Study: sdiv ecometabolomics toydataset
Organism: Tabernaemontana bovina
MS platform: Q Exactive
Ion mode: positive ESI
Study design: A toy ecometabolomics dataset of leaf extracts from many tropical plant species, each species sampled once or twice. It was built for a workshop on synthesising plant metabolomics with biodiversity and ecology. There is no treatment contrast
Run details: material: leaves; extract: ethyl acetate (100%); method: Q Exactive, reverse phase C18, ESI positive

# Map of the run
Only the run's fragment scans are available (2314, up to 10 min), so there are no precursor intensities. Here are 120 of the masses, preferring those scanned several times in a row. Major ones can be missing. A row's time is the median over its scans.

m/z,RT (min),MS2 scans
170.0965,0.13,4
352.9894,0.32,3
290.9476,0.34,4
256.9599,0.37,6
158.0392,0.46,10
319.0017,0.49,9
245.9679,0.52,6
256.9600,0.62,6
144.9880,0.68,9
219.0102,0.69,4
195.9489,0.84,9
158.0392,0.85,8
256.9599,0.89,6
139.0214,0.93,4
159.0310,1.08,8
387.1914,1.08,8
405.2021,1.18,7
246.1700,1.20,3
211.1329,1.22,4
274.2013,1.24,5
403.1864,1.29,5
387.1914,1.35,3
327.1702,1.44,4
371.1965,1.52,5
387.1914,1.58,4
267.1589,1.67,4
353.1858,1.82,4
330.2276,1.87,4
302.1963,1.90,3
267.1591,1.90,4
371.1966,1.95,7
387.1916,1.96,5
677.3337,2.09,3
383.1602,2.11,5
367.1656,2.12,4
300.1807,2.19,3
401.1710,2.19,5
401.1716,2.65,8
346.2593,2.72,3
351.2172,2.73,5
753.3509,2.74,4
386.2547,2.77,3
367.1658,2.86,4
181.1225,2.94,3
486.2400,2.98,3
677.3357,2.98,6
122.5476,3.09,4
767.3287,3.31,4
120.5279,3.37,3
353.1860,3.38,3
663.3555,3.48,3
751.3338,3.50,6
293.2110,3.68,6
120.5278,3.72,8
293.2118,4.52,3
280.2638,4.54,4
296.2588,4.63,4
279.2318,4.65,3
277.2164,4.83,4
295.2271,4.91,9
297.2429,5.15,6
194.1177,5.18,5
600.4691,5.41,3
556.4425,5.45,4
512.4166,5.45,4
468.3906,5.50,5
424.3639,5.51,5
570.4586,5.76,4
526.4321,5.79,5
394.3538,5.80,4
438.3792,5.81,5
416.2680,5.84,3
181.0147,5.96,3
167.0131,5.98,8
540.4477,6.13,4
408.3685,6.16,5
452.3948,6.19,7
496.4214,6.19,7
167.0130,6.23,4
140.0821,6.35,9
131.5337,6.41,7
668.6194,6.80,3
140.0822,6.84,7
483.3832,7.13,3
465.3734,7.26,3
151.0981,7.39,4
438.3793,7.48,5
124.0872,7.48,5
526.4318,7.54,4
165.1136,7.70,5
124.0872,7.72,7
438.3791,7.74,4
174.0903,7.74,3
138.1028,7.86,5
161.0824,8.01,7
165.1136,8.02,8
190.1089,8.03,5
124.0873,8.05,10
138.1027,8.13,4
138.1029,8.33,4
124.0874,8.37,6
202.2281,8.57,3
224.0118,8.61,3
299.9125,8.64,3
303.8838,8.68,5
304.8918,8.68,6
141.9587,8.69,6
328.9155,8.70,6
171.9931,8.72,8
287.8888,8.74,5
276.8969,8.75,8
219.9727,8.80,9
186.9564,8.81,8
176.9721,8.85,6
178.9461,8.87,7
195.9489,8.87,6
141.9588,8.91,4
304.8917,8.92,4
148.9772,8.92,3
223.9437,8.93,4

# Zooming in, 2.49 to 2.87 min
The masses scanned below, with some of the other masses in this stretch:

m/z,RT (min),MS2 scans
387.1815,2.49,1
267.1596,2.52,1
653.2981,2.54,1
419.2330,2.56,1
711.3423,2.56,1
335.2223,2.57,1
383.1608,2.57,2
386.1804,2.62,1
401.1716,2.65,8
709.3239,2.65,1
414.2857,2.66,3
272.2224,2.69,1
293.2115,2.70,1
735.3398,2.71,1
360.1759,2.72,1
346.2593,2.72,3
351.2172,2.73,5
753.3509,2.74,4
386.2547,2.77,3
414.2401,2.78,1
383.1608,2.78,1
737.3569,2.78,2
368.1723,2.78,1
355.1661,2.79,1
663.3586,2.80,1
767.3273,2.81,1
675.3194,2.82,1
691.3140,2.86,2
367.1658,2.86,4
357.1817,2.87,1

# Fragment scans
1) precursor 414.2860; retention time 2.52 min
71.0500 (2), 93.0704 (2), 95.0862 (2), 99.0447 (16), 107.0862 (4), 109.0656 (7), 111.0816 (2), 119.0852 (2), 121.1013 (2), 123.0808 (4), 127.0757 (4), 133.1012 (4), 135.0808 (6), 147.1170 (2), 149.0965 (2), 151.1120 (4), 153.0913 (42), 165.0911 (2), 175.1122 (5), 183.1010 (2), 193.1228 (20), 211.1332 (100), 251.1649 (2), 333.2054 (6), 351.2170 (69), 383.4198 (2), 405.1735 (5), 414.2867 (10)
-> Tentative composition C22H40NO6+.

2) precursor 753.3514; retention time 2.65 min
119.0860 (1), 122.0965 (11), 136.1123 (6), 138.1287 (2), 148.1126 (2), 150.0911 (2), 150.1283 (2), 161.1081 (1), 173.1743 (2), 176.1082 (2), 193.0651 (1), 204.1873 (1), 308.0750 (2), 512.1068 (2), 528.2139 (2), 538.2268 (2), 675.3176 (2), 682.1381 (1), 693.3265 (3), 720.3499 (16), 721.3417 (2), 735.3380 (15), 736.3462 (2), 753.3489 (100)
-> Likely formula C42H48N4O9 ([M+H]+, ion C42H49N4O9+). This scan alone may not settle the call.

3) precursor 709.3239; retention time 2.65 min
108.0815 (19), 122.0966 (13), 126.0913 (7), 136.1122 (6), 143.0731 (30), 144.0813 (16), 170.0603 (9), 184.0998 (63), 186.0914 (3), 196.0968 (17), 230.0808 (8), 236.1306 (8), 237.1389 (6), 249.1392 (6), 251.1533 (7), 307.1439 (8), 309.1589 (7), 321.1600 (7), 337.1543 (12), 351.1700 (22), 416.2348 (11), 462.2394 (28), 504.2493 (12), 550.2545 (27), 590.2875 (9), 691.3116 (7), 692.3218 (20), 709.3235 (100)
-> Low-mass fragments fit 144.0813 C10H10N+, 136.1122 C9H14N+, 122.0966 C8H12N+, 108.0815 C7H10N+. Ranked ion formulas (unconfirmed): C40H45N4O8+, score 0.13. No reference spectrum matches.

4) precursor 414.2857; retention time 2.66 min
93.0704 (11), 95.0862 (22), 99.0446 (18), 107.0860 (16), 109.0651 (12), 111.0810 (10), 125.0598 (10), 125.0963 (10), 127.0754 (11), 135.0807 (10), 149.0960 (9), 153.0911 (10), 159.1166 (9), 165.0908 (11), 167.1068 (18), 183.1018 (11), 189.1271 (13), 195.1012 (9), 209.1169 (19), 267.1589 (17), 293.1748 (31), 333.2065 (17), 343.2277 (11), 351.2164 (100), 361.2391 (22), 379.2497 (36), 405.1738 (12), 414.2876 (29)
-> Neutral losses: H2O + NH3 to 379.2497. Low-mass fragments fit 111.0810 C7H11O+, 107.0860 C8H11+, 99.0446 C5H7O2+, 95.0862 C7H11+, 93.0704 C7H9+. Ranked ion formulas (unconfirmed): C22H40NO6+, score 0.73. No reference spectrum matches.

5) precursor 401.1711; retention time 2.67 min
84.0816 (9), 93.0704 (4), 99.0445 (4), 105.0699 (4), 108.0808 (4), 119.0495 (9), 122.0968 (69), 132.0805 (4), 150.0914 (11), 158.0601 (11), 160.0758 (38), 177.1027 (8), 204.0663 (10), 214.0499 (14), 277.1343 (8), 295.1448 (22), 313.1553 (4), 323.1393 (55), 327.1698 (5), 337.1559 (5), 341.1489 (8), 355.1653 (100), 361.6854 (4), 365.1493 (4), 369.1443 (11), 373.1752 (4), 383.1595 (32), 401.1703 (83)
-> Likely formula C21H24N2O6 ([M+H]+, ion C21H25N2O6+).

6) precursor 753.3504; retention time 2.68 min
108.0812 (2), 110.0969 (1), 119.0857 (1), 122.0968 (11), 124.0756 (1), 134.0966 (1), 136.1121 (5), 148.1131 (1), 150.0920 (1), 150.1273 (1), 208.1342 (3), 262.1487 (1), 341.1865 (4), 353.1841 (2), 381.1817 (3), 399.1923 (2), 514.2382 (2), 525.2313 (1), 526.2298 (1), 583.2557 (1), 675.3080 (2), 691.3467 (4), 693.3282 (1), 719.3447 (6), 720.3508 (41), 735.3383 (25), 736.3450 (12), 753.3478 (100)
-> Peaks explained: 735.3383 C42H47N4O8+, 122.0968 C8H12N+. Likely formula C42H48N4O9 ([M+H]+, ion C42H49N4O9+).

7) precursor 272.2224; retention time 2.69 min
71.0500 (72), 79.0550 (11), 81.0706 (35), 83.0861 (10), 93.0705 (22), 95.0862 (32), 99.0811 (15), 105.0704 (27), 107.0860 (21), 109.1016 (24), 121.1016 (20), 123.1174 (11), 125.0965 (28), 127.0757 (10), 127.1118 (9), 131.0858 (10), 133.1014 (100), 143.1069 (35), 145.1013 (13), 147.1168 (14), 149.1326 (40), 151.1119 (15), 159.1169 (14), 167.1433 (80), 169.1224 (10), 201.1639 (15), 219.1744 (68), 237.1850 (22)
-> Likely formula C15H26O3 ([M+NH4]+, ion C15H30NO3+).

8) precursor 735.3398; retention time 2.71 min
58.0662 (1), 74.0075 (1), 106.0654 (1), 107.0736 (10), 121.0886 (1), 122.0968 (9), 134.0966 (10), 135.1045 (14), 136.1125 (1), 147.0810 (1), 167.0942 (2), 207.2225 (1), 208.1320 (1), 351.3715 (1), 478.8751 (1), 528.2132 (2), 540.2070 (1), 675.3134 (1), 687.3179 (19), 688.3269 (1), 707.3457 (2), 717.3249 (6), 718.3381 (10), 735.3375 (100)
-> Neutral losses: CO to 707.3457. Tentative composition C42H47N4O8+.

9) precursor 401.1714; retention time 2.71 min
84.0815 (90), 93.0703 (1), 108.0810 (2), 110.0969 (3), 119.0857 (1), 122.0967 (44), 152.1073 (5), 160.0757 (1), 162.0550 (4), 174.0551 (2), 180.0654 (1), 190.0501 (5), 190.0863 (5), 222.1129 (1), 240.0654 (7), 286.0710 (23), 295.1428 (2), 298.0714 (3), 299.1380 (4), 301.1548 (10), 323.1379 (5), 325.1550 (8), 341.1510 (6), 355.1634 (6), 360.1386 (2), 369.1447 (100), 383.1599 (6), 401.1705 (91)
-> Assigned product ions: 369.1447 C20H21N2O5+, 325.1550 C19H21N2O3+, 301.1548 C17H21N2O3+, 286.0710 C15H12NO5+, 122.0967 C8H12N+, 84.0815 C5H10N+. Likely formula C21H24N2O6 ([M+H]+, ion C21H25N2O6+).

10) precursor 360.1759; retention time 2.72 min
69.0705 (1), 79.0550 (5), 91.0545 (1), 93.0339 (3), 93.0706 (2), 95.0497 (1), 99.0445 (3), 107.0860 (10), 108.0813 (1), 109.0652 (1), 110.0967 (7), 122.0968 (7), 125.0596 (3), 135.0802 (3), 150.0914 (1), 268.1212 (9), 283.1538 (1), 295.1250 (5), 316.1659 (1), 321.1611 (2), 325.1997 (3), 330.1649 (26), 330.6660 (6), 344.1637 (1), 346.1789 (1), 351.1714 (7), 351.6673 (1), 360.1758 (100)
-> Neutral losses: CH2O to 330.1649. Low-mass fragments fit 122.0968 C8H12N+, 110.0967 C7H12N+, 107.0860 C8H11+, 99.0445 C5H7O2+, 79.0550 C6H7+. No formula scored well. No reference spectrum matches.

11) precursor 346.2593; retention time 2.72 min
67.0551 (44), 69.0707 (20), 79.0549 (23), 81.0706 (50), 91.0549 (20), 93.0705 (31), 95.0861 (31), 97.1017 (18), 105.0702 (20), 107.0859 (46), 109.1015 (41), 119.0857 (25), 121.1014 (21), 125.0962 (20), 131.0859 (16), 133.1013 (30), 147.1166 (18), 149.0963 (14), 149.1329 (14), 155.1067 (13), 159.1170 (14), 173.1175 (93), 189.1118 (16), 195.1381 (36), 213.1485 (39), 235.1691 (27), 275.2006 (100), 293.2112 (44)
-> Likely formula C18H32O5 ([M+NH4]+, ion C18H36NO5+). Class: Fatty Acyls.

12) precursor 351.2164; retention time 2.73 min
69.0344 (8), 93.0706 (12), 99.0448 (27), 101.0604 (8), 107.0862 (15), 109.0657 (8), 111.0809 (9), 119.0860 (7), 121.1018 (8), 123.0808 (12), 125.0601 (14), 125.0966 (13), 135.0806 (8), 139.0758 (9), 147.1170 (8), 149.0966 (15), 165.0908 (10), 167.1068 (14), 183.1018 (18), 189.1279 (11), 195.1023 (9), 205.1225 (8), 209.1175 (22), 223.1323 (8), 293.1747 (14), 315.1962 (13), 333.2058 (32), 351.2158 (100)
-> Peaks explained: 333.2058 C20H29O4+, 209.1175 C12H17O3+, 183.1018 C10H15O3+, 149.0966 C10H13O+, 107.0862 C8H11+, 99.0448 C5H7O2+. Ion formula C20H31O5+; adduct and structure open.

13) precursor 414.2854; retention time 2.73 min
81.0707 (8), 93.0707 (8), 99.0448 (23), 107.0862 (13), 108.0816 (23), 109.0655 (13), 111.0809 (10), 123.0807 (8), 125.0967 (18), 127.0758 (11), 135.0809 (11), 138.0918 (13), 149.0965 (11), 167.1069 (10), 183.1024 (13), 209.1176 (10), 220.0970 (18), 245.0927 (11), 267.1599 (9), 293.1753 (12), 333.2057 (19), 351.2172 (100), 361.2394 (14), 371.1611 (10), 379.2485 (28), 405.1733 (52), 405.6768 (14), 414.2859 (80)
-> Neutral losses: H2O + NH3 to 379.2485. Tentative composition C22H40NO6+. This spectrum alone may not be enough to confirm it.

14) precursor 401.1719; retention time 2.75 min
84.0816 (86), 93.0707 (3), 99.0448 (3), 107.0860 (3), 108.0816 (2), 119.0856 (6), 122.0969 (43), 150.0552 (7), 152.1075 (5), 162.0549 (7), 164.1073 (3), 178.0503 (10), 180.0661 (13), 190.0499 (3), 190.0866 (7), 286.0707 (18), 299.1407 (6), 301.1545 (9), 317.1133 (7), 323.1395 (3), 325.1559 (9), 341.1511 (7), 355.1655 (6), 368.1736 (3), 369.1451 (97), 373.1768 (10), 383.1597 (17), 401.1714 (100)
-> Neutral losses: CO to 373.1768, CH4O to 369.1451. Fragments: 369.1451 C20H21N2O5+, 84.0816 C5H10N+. Likely formula C21H24N2O6 ([M+H]+, ion C21H25N2O6+).

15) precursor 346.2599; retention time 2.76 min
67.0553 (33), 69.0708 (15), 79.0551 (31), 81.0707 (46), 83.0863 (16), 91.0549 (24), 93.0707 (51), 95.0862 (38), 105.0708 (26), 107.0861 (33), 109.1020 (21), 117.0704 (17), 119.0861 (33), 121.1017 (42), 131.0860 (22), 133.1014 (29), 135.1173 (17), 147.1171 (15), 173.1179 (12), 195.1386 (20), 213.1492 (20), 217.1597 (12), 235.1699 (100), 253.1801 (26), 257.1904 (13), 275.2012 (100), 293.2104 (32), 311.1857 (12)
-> Tentatively the lipid FA 18:2;O3 (C18H32O5, [M+NH4]+).

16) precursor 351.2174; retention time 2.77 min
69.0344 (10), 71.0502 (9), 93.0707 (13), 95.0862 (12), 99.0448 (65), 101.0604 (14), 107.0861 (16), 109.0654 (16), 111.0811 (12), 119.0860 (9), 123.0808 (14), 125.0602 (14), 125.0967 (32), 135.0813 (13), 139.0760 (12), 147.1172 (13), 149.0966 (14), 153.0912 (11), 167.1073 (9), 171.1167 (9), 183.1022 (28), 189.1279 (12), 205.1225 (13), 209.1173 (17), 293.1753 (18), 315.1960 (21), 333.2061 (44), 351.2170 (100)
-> Ion formula C20H31O5+; adduct and structure open.

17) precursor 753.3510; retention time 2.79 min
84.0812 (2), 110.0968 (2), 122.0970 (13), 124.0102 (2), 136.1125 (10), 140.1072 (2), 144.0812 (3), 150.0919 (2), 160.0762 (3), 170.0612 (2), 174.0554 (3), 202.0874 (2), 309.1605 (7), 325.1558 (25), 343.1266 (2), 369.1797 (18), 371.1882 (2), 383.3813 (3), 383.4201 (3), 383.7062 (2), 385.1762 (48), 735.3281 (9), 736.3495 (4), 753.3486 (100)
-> Likely formula C42H48N4O9 ([M+H]+, ion C42H49N4O9+). This scan alone may not settle the call.

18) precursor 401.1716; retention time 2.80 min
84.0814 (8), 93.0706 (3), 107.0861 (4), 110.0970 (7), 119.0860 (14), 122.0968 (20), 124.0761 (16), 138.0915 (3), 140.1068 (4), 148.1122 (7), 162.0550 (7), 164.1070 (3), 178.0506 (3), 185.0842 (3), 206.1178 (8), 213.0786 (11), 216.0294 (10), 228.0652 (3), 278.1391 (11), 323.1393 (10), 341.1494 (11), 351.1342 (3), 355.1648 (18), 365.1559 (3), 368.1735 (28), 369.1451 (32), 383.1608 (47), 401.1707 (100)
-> Assigned product ions: 383.1608 C21H23N2O5+, 369.1451 C20H21N2O5+. Likely formula C21H24N2O6 ([M+H]+, ion C21H25N2O6+).

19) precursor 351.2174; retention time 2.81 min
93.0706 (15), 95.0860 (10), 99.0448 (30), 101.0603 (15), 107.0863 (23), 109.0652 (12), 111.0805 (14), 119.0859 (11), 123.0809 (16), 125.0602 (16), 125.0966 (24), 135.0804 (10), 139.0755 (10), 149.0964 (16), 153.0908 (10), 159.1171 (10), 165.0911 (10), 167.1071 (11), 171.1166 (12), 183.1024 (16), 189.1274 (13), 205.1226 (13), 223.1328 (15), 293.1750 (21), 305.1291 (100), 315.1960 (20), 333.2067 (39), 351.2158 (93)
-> Neutral losses: H2O to 333.2067, 2 H2O to 315.1960. Ion formula C20H31O5+; adduct and structure open.

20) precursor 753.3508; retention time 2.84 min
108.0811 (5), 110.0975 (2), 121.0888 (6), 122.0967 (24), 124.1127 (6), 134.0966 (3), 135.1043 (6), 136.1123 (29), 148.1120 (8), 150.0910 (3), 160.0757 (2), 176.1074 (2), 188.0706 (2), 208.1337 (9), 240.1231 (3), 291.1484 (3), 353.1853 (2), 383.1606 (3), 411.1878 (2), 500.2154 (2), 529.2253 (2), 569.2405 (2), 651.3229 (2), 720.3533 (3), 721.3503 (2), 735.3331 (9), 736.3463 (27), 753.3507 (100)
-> Tentative composition C42H49N4O9+.

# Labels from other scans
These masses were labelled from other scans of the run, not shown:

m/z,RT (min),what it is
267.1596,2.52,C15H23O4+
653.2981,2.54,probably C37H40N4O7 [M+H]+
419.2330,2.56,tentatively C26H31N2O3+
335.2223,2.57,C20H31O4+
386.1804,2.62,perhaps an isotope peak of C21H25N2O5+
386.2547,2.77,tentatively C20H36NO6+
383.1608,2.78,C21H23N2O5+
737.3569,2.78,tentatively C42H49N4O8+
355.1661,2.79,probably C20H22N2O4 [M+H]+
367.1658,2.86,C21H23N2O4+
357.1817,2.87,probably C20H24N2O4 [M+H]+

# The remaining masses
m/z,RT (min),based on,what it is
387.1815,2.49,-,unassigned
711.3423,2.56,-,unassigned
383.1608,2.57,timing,probably [M+H-H2O]+ of the molecule that gives 401.1716 (C21H24N2O6)
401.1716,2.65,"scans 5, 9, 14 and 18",probably C21H24N2O6 [M+H]+
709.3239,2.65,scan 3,unassigned
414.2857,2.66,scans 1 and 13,tentatively C22H40NO6+
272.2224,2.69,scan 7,probably C15H26O3 [M+NH4]+
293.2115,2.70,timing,probably [M+H-2H2O]+ of the molecule that gives 346.2593 (tentatively FA 18:2;O3)
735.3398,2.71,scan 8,tentatively C42H47N4O8+
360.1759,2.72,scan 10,unassigned
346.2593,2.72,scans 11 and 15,"tentatively FA 18:2;O3, C18H32O5 [M+NH4]+"
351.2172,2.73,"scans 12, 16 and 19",C20H31O5+
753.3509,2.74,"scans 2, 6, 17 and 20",probably C42H48N4O9 [M+H]+
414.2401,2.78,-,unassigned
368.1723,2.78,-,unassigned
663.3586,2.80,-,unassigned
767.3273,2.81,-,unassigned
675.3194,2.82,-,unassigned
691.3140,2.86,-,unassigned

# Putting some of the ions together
- At 2.65 min, 2 masses probably come from one molecule, C21H24N2O6: 401.1716 [M+H]+ and 383.1608 [M+H-H2O]+.
- At 2.72 min, 2 masses probably come from one molecule, tentatively FA 18:2;O3 (C18H32O5): 346.2593 [M+NH4]+ and 293.2115 [M+H-2H2O]+.